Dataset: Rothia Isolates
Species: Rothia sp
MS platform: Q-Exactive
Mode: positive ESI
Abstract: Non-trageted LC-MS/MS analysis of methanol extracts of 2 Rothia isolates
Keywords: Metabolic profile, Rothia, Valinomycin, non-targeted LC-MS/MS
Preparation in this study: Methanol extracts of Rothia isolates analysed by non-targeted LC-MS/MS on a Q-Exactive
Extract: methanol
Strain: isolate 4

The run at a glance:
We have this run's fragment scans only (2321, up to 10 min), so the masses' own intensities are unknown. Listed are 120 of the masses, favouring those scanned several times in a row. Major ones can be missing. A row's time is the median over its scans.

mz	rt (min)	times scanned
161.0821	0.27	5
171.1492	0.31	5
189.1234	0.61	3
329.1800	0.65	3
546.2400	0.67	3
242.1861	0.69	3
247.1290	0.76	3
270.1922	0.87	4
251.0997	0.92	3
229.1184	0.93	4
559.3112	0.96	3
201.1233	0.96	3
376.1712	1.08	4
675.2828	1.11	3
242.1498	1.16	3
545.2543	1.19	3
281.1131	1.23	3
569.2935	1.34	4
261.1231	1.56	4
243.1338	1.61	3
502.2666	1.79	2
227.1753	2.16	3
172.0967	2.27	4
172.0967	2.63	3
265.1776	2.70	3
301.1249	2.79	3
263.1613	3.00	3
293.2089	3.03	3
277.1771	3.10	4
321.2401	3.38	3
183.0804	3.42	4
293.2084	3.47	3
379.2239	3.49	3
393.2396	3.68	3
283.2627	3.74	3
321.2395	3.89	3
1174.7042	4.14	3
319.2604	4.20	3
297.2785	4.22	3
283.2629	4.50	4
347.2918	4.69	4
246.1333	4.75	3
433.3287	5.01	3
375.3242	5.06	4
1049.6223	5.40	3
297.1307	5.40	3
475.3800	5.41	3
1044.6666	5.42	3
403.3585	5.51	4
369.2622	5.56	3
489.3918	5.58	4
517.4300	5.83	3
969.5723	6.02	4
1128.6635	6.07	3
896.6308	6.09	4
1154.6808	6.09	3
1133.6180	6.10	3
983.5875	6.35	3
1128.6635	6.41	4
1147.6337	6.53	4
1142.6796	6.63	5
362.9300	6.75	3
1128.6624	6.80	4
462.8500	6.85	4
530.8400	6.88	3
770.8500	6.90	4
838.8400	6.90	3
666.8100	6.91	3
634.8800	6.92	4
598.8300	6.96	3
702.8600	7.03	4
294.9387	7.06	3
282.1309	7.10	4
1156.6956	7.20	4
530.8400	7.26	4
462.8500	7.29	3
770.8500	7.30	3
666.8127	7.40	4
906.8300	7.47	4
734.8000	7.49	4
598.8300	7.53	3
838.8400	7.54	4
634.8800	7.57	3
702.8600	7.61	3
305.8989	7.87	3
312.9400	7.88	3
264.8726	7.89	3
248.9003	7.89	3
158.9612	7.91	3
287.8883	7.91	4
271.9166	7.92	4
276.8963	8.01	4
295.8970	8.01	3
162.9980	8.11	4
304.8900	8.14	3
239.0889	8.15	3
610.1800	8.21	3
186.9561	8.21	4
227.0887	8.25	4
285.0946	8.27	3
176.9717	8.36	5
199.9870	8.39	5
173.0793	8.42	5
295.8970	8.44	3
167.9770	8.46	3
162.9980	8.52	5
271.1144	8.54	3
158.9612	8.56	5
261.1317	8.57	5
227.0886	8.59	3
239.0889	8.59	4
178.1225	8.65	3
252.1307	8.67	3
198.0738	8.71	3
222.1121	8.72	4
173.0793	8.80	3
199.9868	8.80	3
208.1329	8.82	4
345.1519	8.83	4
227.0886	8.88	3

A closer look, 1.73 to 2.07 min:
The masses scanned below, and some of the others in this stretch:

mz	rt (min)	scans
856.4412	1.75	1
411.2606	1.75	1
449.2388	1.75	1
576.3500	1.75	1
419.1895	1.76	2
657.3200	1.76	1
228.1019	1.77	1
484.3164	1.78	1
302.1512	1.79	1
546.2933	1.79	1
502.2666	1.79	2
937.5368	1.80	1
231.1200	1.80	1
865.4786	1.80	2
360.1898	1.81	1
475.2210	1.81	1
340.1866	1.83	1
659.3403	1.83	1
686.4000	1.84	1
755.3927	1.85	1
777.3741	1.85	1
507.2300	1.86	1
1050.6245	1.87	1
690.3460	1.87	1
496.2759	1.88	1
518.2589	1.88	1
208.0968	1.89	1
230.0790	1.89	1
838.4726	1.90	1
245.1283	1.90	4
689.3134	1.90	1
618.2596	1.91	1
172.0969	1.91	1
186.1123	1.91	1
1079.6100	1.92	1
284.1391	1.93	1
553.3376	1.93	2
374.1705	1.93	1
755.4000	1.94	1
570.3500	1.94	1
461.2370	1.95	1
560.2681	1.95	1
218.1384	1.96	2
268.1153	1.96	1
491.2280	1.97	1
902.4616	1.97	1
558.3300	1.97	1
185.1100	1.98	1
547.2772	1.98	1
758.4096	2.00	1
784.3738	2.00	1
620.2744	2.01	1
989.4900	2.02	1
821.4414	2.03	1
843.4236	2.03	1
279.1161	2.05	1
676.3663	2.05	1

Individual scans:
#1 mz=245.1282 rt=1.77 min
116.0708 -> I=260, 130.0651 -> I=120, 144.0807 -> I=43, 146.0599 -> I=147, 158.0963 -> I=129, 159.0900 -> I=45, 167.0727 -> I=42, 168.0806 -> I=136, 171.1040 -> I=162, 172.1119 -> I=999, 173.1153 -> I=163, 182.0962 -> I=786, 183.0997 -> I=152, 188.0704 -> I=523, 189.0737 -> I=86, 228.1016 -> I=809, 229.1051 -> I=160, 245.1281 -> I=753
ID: Composition C14H17N2O2+; not identified further. Possibly formed in the source.
Peak assignments:
  116.0708 C5H10NO2+
  130.0651 C9H8N+
  144.0807 C10H10N+
  146.0599 C9H8NO+ loss of C5H9NO
  158.0963 C11H12N+ loss of C3H5NO2
  168.0806 C12H10N+ loss of C2H7NO2
  171.1040 C12H13N+•
  172.1119 C12H14N+ loss of C2H3NO2
  182.0962 C13H12N+ loss of CH5NO2
  188.0704 C11H10NO2+ loss of C3H7N
  228.1016 C14H14NO2+ loss of NH3
  245.1281 C14H17N2O2+ (precursor)

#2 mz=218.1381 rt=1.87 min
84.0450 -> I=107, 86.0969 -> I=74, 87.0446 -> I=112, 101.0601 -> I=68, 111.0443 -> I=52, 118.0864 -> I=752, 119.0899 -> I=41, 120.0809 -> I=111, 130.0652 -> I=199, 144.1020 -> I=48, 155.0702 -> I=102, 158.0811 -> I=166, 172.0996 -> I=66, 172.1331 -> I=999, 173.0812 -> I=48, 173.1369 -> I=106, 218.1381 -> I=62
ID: Composition C10H20NO4+; not identified further. Class: Carboxylic acids and derivatives.
Peak assignments:
  84.0450 C4H6NO+
  86.0969 C5H12N+
  87.0446 C4H7O2+
  101.0601 C5H9O2+
  111.0443 C6H7O2+
  118.0864 C5H12NO2+
  120.0809 C8H10N+
  130.0652 C9H8N+
  144.1020 C7H14NO2+ loss of C3H6O2
  155.0702 C8H11O3+
  158.0811 C7H12NO3+ loss of C3H8O
  172.1331 C9H18NO2+ loss of CH2O2
  173.0812 C8H13O4+ loss of C2H7N
  218.1381 C10H20NO4+ (precursor)

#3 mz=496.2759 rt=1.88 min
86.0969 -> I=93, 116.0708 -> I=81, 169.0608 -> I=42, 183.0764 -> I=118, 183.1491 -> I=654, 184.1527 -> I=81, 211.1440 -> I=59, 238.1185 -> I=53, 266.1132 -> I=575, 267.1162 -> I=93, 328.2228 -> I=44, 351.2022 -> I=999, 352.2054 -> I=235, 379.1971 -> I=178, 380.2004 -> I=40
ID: Likely formula C23H37N5O7 ([M+H]+, ion C23H38N5O7+). Class: Polypeptides.
Peak assignments:
  86.0969 C5H12N+
  116.0708 C5H10NO2+
  169.0608 C7H9N2O3+
  183.0764 C8H11N2O3+
  183.1491 C10H19N2O+
  211.1440 C11H19N2O2+
  238.1185 C11H16N3O3+
  266.1132 C12H16N3O4+
  328.2228 C16H30N3O4+
  351.2022 C17H27N4O4+
  379.1971 C18H27N4O5+
Ranked candidates for C23H37N5O7 [M+H]+:
  CCC(C)C(NC(=O)C1CCCN1C(=O)CNC(=O)C1CCC(=O)N1)C(=O)NC(C(=O)O)C(C)C (in silico): 15%
  CC(C)CC(NC(=O)C1CCCN1C(=O)CNC(=O)C1CCC(=O)N1)C(=O)NC(C(=O)O)C(C)C (in silico): 4%
  not listed: 81%

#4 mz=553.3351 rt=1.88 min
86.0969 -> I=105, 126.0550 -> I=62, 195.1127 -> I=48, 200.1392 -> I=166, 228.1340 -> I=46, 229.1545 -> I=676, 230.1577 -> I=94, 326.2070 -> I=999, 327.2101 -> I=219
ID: [M+H]+ of C26H44N6O7; a weak lead is CCC(C)C(NC(=O)C(N)CC(N)=O)C(=O)N1CCCC1C(=O)N1CCCC1C(=O)NC(CC(C)C)C(=O)O or something close to it. Class: Polypeptides.
Peak assignments:
  86.0969 C5H12N+
  126.0550 C6H8NO2+
  195.1127 C10H15N2O2+
  200.1392 C9H18N3O2+
  228.1340 C10H18N3O3+
  229.1545 C11H21N2O3+
  326.2070 C16H28N3O4+

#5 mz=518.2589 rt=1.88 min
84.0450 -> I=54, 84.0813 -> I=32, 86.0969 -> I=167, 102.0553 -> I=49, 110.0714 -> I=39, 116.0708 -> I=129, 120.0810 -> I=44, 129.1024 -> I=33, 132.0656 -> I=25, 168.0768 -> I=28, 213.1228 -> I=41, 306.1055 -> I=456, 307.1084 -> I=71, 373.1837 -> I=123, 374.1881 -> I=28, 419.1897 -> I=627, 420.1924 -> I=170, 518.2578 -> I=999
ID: Appears at about the same time as scan 3, and the two masses fit one molecule, C23H37N5O7, as [M+H]+ there and [M+Na]+ here. The ion is then C23H37N5NaO7+.
Peak assignments:
  84.0450 C4H6NO+
  84.0813 C5H10N+
  86.0969 C5H12N+
  102.0553 C4H8NO2+
  110.0714 C5H8N3+
  116.0708 C5H10NO2+
  120.0810 C8H10N+
  129.1024 C6H13N2O+
  132.0656 C5H10NO3+
  168.0768 C7H10N3O2+
  213.1228 C10H17N2O3+
  373.1837 C17H26N4NaO4+
  419.1897 C18H28N4NaO6+ loss of C5H9NO
  518.2578 C23H37N5NaO7+ (precursor)
Ranked candidates for C23H37N5O7 [M+Na]+:
  CC(C)CC(NC(=O)C1CCCN1C(=O)CNC(=O)C1CCC(=O)N1)C(=O)NC(C(=O)O)C(C)C (in silico): 6%
  CCC(C)C(NC(=O)C1CCCN1C(=O)CNC(=O)C1CCC(=O)N1)C(=O)NC(C(=O)O)C(C)C (in silico): 6%
  not listed: 88%

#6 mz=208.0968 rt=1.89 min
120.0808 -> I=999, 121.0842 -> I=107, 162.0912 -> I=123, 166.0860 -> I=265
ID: [M+H]+, C11H13NO3, CC(=O)NC(Cc1ccccc1)C(=O)O, N-acetylphenylalanine [level 2].
Peak assignments:
  120.0808 C8H10N+ phenylalanine immonium
  162.0912 C10H12NO+ loss of CH2O2
  166.0860 C9H12NO2+ loss of C2H2O

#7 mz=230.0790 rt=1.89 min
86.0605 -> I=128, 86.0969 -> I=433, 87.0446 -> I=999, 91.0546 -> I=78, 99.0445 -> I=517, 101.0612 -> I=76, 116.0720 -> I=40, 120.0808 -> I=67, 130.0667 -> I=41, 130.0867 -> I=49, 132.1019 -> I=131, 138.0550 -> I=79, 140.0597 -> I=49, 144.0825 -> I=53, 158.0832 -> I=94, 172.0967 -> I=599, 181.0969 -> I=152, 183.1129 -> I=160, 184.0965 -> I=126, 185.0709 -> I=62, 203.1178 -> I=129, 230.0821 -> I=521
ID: Appears at about the same time as scan 6, and the two masses fit one molecule, C11H13NO3, as [M+H]+ there and [M+Na]+ here. Without that clue: Mass differences fit H3PO4 to 132.1019. Small ions: 138.0550 C7H8NO2+, 132.1019 C6H14NO2+, 120.0808 C8H10N+, 99.0445 C5H7O2+, 91.0546 C7H7+, 87.0446 C4H7O2+, 86.0969 C5H12N+, 86.0605 C4H8NO+. Often a marker: 86.0969 (leucine or isoleucine immonium); isomers are possible. No confident formula. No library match.

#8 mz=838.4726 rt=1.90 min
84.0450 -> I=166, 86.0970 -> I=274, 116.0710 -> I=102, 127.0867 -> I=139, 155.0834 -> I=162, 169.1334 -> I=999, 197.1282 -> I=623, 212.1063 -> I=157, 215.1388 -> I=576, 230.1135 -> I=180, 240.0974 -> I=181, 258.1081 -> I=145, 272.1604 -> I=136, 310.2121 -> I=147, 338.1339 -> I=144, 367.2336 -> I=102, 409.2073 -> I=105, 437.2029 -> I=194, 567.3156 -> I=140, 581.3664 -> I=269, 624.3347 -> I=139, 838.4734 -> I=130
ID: Small ions: 169.1334 C9H17N2O+, 127.0867 C6H11N2O+, 116.0710 C5H10NO2+, 86.0970 C5H12N+, 84.0450 C4H6NO+. Often a marker: 86.0970 (leucine or isoleucine immonium), 84.0450 (glutamate or glutamine fragment); isomers are possible. No confident formula. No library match.

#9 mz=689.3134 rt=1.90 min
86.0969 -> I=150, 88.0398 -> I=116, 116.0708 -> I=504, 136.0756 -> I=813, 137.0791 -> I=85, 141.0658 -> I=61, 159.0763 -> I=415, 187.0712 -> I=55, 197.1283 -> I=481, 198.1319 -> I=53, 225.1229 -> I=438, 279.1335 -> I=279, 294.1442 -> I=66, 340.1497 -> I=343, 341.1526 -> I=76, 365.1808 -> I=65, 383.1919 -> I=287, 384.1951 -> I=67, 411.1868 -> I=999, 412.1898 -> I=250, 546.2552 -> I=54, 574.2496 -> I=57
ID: Likely formula C32H44N6O11 ([M+H]+, ion C32H45N6O11+).
Peak assignments:
  86.0969 C5H12N+
  88.0398 C3H6NO2+
  116.0708 C5H10NO2+
  136.0756 C8H10NO+
  141.0658 C6H9N2O2+
  159.0763 C6H11N2O3+
  187.0712 C7H11N2O4+
  197.1283 C10H17N2O2+
  225.1229 C11H17N2O3+
  279.1335 C14H19N2O4+
  294.1442 C14H20N3O4+
  340.1497 C15H22N3O6+
  546.2552 C26H36N5O8+
  574.2496 C27H36N5O9+

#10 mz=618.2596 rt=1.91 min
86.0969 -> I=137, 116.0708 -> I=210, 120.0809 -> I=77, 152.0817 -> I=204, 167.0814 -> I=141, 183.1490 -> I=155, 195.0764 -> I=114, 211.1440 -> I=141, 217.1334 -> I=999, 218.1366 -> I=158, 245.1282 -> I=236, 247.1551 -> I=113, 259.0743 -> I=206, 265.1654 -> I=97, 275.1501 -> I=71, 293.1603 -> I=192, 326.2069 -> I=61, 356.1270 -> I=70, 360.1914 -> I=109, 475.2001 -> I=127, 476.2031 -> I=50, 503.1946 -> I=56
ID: Best ion formula, uncertain: C29H40N5O8S+. Another ion of the same compound would help confirm this.
Peak assignments:
  86.0969 C5H12N+
  116.0708 C5H10NO2+
  120.0809 C8H10N+
  152.0817 C7H10N3O+
  167.0814 C8H11N2O2+
  183.1490 C10H19N2O+
  195.0764 C9H11N2O3+
  211.1440 C11H19N2O2+
  217.1334 C13H17N2O+
  245.1282 C14H17N2O2+
  259.0743 C10H15N2O4S+
  326.2069 C16H28N3O4+
  356.1270 C15H22N3O5S+
  475.2001 C23H31N4O5S+

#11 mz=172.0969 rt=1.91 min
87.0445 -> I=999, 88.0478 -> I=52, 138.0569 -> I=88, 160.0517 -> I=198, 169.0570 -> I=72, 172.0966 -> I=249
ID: Composition C8H14NO3+; not identified further.
Peak assignments:
  87.0445 C4H7O2+ loss of C4H7NO
  172.0966 C8H14NO3+ (precursor)

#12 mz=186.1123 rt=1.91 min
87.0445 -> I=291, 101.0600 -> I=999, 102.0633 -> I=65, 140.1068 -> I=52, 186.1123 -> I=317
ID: Composition C9H16NO3+; not identified further.
Peak assignments:
  87.0445 C4H7O2+ loss of C5H9NO
  101.0600 C5H9O2+ loss of C4H7NO
  140.1068 C8H14NO+ loss of CH2O2
  186.1123 C9H16NO3+ (precursor)

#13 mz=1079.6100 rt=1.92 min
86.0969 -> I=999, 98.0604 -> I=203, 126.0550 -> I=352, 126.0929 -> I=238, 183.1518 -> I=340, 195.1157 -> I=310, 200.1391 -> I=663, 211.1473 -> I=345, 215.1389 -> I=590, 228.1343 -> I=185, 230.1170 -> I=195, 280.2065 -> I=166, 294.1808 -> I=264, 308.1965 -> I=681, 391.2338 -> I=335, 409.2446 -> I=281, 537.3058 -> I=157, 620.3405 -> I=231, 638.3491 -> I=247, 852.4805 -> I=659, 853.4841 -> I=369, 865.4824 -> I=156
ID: [M+H]+ of C49H82N12O15; a weak lead is CCC(C)C(NC(=O)C(N)CC(N)=O)C(=O)N1CCCC1C(=O)N1CCCC1C(=O)NC(CC(C)C)C(=O)NC(C(=O)NC(CCC(N)=O)C(=O)NC(C(=O)N1CCCC1C(=O)NC(C(=O)O)C(C)C)C(C)O)C(C)O or something close to it.
Peak assignments:
  86.0969 C5H12N+
  98.0604 C5H8NO+
  126.0550 C6H8NO2+
  200.1391 C9H18N3O2+
  211.1473 C16H19+
  215.1389 C10H19N2O3+
  228.1343 C10H18N3O3+
  230.1170 C14H16NO2+
  280.2065 C20H26N+
  294.1808 C15H24N3O3+
  308.1965 C16H26N3O3+
Ranked candidates for C49H82N12O15 [M+H]+:
  CCC(C)C(NC(=O)C(N)CC(N)=O)C(=O)N1CCCC1C(=O)N1CCCC1C(=O)NC(CC(C)C)C(=O)NC(C(=O)NC(CCC(N)=O)C(=O)NC(C(=O)N1CCCC1C(=O)NC(C(=O)O)C(C)C)C(C)O)C(C)O: 29%
  not listed: 71%

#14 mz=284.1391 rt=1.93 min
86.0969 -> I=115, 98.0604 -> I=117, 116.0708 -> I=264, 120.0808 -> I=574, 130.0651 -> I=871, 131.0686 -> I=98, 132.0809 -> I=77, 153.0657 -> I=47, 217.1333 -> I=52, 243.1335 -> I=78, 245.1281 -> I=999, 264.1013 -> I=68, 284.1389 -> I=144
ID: Likely cyclo(L-Trp-L-Pro), O=C1NC(Cc2c[nH]c3ccccc23)C(=O)N2CCCC12 or a close isomer (C16H17N3O2, [M+H]+).
Peak assignments:
  86.0969 C5H12N+
  98.0604 C5H8NO+
  116.0708 C5H10NO2+
  120.0808 C8H10N+
  130.0651 C9H8N+
  132.0809 C9H10N+
  153.0657 C7H9N2O2+
  217.1333 C13H17N2O+ loss of C3HNO
  245.1281 C14H17N2O2+ loss of C2HN
  284.1389 C16H18N3O2+ (precursor)

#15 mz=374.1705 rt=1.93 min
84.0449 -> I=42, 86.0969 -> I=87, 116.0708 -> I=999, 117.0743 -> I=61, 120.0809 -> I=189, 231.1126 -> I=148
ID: [M+H]+ of C19H23N3O5; a weak lead is O=C1CCC(C(=O)NC(Cc2ccccc2)C(=O)N2CCCC2C(=O)O)N1 or something close to it.
Peak assignments:
  84.0449 C4H6NO+
  86.0969 C5H12N+
  116.0708 C5H10NO2+
  120.0809 C8H10N+
  231.1126 C13H15N2O2+

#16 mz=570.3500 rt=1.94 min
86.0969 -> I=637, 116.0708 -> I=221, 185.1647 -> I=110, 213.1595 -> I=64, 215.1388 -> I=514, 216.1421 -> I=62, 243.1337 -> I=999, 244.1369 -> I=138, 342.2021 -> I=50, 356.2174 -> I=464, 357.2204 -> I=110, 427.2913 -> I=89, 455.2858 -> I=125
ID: Likely formula C27H47N5O8 ([M+H]+, ion C27H48N5O8+).
Peak assignments:
  86.0969 C5H12N+
  116.0708 C5H10NO2+
  185.1647 C10H21N2O+
  213.1595 C11H21N2O2+
  215.1388 C10H19N2O3+
  243.1337 C11H19N2O4+
  342.2021 C16H28N3O5+
  356.2174 C17H30N3O5+
  427.2913 C21H39N4O5+
  455.2858 C22H39N4O6+

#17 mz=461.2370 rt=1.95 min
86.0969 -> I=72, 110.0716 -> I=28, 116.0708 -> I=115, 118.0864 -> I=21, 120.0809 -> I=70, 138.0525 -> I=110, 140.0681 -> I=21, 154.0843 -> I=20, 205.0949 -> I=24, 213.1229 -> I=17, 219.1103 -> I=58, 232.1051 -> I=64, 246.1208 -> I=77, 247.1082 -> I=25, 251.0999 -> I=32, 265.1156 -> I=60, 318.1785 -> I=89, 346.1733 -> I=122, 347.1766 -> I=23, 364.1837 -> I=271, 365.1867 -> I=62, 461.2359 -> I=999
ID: Likely formula C21H34N4O6 ([M+Na]+, ion C21H34N4NaO6+).
Peak assignments:
  86.0969 C5H12N+
  110.0716 C5H8N3+
  116.0708 C5H10NO2+
  118.0864 C5H12NO2+
  120.0809 C8H10N+
  138.0525 C5H9NNaO2+
  140.0681 C5H11NNaO2+
  154.0843 C6H13NNaO2+
  205.0949 C9H14N2NaO2+
  213.1229 C10H17N2O3+
  219.1103 C10H16N2NaO2+
  232.1051 C10H15N3NaO2+
  246.1208 C11H17N3NaO2+
  247.1082 C13H15N2O3+
  251.0999 C10H16N2NaO4+
  265.1156 C11H18N2NaO4+
  318.1785 C15H25N3NaO3+
  346.1733 C16H25N3NaO4+
  364.1837 C16H27N3NaO5+ loss of C5H7NO
  461.2359 C21H34N4NaO6+ (precursor)

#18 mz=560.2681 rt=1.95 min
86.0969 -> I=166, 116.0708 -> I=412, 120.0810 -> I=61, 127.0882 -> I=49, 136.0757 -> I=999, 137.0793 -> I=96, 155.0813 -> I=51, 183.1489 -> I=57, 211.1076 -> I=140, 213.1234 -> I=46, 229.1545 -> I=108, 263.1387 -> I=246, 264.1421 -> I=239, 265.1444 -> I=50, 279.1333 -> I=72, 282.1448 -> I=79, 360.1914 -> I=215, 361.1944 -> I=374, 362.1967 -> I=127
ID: Likely formula C27H37N5O8 ([M+H]+, ion C27H38N5O8+).
Peak assignments:
  86.0969 C5H12N+
  116.0708 C5H10NO2+
  120.0810 C8H10N+
  136.0757 C8H10NO+
  155.0813 C7H11N2O2+
  183.1489 C10H19N2O+
  211.1076 C10H15N2O3+
  213.1234 C10H17N2O3+
  229.1545 C11H21N2O3+
  263.1387 C14H19N2O3+
  279.1333 C14H19N2O4+
  282.1448 C13H20N3O4+
  360.1914 C19H26N3O4+
  361.1944 C14H27N5O6+•

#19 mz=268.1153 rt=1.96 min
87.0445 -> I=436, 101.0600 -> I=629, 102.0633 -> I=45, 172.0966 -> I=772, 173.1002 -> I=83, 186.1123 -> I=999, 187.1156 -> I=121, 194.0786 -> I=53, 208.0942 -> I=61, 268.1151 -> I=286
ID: Small ions: 172.0966 C8H14NO3+, 101.0600 C5H9O2+, 87.0445 C4H7O2+. Ranked ion formulas (unconfirmed): C11H19NNaO5+, score 0.18. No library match.

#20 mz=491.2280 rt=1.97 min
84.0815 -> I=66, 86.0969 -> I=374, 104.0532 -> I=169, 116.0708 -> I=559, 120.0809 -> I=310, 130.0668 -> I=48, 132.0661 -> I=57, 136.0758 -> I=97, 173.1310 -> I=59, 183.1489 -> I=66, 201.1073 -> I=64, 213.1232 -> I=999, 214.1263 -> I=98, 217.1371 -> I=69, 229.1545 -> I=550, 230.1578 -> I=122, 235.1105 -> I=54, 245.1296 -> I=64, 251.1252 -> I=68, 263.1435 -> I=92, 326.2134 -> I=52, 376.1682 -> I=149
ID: Small ions: 136.0758 C8H10NO+, 132.0661 C5H10NO3+, 120.0809 C8H10N+, 116.0708 C5H10NO2+, 86.0969 C5H12N+. Often a marker: 120.0809 (phenylalanine immonium), 86.0969 (leucine or isoleucine immonium); isomers are possible. No confident formula. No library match.

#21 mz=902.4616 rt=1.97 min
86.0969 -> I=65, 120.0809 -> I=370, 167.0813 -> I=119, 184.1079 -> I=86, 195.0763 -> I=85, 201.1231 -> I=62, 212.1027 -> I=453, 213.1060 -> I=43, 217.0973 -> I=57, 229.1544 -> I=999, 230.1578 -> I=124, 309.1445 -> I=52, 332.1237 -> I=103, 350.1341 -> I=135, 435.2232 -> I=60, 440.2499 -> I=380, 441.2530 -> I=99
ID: Composition C42H64N9O13+; not identified further. Class: Peptidomimetics.
Peak assignments:
  86.0969 C5H12N+
  120.0809 C8H10N+
  167.0813 C8H11N2O2+
  184.1079 C8H14N3O2+
  195.0763 C9H11N2O3+
  201.1231 C9H17N2O3+
  212.1027 C9H14N3O3+
  217.0973 C12H13N2O2+
  229.1544 C11H21N2O3+
  309.1445 C15H21N2O5+
  332.1237 C16H18N3O5+
  350.1341 C16H20N3O6+

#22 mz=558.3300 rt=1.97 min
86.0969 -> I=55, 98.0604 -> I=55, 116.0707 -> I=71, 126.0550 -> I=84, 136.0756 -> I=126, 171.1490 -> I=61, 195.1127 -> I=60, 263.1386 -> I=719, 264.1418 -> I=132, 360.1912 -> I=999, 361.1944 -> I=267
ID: Likely CC(C)C(N)C(=O)NC(C(=O)N1CCCC1C(=O)N1CCCC1C(=O)NC(Cc1ccccc1)C(=O)O)C(C)C or a close isomer (C29H43N5O6, [M+H]+). Class: Polypeptides.
Peak assignments:
  86.0969 C5H12N+
  98.0604 C5H8NO+
  116.0707 C5H10NO2+
  126.0550 C6H8NO2+
  136.0756 C8H10NO+
  171.1490 C9H19N2O+
  195.1127 C10H15N2O2+
  263.1386 C14H19N2O3+
  360.1912 C19H26N3O4+

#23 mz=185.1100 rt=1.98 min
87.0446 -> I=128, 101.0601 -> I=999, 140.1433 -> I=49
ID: No confident formula. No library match.

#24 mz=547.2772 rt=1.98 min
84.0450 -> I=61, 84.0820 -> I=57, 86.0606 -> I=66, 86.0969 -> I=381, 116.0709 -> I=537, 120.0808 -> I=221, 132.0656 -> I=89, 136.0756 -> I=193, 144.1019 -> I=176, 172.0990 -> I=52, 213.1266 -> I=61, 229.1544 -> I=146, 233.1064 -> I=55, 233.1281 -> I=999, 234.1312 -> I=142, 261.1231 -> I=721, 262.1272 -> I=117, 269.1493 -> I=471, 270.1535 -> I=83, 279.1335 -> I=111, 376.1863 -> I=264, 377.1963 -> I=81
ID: Small ions: 144.1019 C7H14NO2+, 136.0756 C8H10NO+, 132.0656 C5H10NO3+, 120.0808 C8H10N+, 116.0709 C5H10NO2+, 86.0969 C5H12N+, 86.0606 C4H8NO+, 84.0450 C4H6NO+. Often a marker: 136.0756 (tyrosine immonium), 120.0808 (phenylalanine immonium), 86.0969 (leucine or isoleucine immonium); isomers are possible. Ranked ion formulas (unconfirmed): C25H44N2O9P+, score 0.37. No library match.

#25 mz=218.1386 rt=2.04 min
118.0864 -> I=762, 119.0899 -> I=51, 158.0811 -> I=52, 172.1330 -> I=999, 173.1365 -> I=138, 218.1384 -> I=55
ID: Composition C10H20NO4+; not identified further.
Peak assignments:
  118.0864 C5H12NO2+
  158.0811 C7H12NO3+ loss of C3H8O
  172.1330 C9H18NO2+ loss of CH2O2
  218.1384 C10H20NO4+ (precursor)

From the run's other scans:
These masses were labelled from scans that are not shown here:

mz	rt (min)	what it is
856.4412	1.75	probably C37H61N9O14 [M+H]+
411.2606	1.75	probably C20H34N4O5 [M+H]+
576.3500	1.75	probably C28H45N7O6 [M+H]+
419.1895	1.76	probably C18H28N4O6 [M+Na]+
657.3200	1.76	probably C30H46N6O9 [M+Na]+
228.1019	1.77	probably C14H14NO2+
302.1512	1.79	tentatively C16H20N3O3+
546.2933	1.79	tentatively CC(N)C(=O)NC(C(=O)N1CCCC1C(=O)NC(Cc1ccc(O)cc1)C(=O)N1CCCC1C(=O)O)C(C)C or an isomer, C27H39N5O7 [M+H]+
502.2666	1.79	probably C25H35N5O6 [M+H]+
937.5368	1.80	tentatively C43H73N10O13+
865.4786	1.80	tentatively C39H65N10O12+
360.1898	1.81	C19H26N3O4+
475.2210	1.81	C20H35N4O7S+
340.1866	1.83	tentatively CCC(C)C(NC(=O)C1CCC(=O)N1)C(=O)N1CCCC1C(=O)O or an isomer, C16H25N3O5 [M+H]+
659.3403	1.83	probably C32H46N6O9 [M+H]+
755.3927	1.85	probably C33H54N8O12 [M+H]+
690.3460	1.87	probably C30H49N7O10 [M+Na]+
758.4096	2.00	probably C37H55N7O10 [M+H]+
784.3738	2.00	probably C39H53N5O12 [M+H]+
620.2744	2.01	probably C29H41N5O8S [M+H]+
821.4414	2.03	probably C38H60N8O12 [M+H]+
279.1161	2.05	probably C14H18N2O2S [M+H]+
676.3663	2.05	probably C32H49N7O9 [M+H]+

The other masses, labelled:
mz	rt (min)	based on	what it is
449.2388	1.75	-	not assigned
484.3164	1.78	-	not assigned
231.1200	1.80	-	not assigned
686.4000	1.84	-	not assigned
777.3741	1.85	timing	probably [M+Na]+ of the molecule that gives 755.3927 (C33H54N8O12)
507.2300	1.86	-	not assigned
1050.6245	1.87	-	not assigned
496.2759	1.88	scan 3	probably C23H37N5O7 [M+H]+
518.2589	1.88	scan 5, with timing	probably [M+Na]+ of the molecule that gives 496.2759 (C23H37N5O7)
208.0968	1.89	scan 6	putatively N-acetylphenylalanine, C11H13NO3 [M+H]+
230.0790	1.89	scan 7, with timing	probably [M+Na]+ of the molecule that gives 208.0968 (putatively N-acetylphenylalanine)
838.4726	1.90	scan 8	not assigned
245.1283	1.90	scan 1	C14H17N2O2+
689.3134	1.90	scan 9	probably C32H44N6O11 [M+H]+
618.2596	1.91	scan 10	tentatively C29H40N5O8S+
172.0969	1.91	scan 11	C8H14NO3+
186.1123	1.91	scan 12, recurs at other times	C9H16NO3+ (perhaps background, or a peak's tail)
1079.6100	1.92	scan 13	tentatively CCC(C)C(NC(=O)C(N)CC(N)=O)C(=O)N1CCCC1C(=O)N1CCCC1C(=O)NC(CC(C)C)C(=O)NC(C(=O)NC(CCC(N)=O)C(=O)NC(C(=O)N1CCCC1C(=O)NC(C(=O)O)C(C)C)C(C)O)C(C)O or an isomer, C49H82N12O15 [M+H]+
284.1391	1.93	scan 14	likely cyclo(L-Trp-L-Pro) or an isomer, C16H17N3O2 [M+H]+
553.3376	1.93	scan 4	tentatively CCC(C)C(NC(=O)C(N)CC(N)=O)C(=O)N1CCCC1C(=O)N1CCCC1C(=O)NC(CC(C)C)C(=O)O or an isomer, C26H44N6O7 [M+H]+
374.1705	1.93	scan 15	tentatively O=C1CCC(C(=O)NC(Cc2ccccc2)C(=O)N2CCCC2C(=O)O)N1 or an isomer, C19H23N3O5 [M+H]+
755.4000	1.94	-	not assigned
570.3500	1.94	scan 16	probably C27H47N5O8 [M+H]+
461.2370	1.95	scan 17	probably C21H34N4O6 [M+Na]+
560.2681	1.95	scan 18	probably C27H37N5O8 [M+H]+
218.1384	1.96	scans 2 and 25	C10H20NO4+
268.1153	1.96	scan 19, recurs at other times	not assigned (perhaps background, or a peak's tail)
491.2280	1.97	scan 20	not assigned
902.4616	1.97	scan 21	C42H64N9O13+
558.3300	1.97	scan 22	likely CC(C)C(N)C(=O)NC(C(=O)N1CCCC1C(=O)N1CCCC1C(=O)NC(Cc1ccccc1)C(=O)O)C(C)C or an isomer, C29H43N5O6 [M+H]+
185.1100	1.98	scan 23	not assigned
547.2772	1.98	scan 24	not assigned
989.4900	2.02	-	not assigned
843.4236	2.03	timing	probably [M+Na]+ of the molecule that gives 821.4414 (C38H60N8O12)

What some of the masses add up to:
- At 1.85 min, 2 masses probably come from one molecule, C33H54N8O12: 755.3927 [M+H]+ and 777.3741 [M+Na]+.
- At 1.88 min, 2 masses probably come from one molecule, C23H37N5O7: 496.2759 [M+H]+ and 518.2589 [M+Na]+.
- At 1.89 min, 2 masses probably come from one molecule, putatively N-acetylphenylalanine (C11H13NO3): 208.0968 [M+H]+ and 230.0790 [M+Na]+.
- At 2.03 min, 2 masses probably come from one molecule, C38H60N8O12: 821.4414 [M+H]+ and 843.4236 [M+Na]+.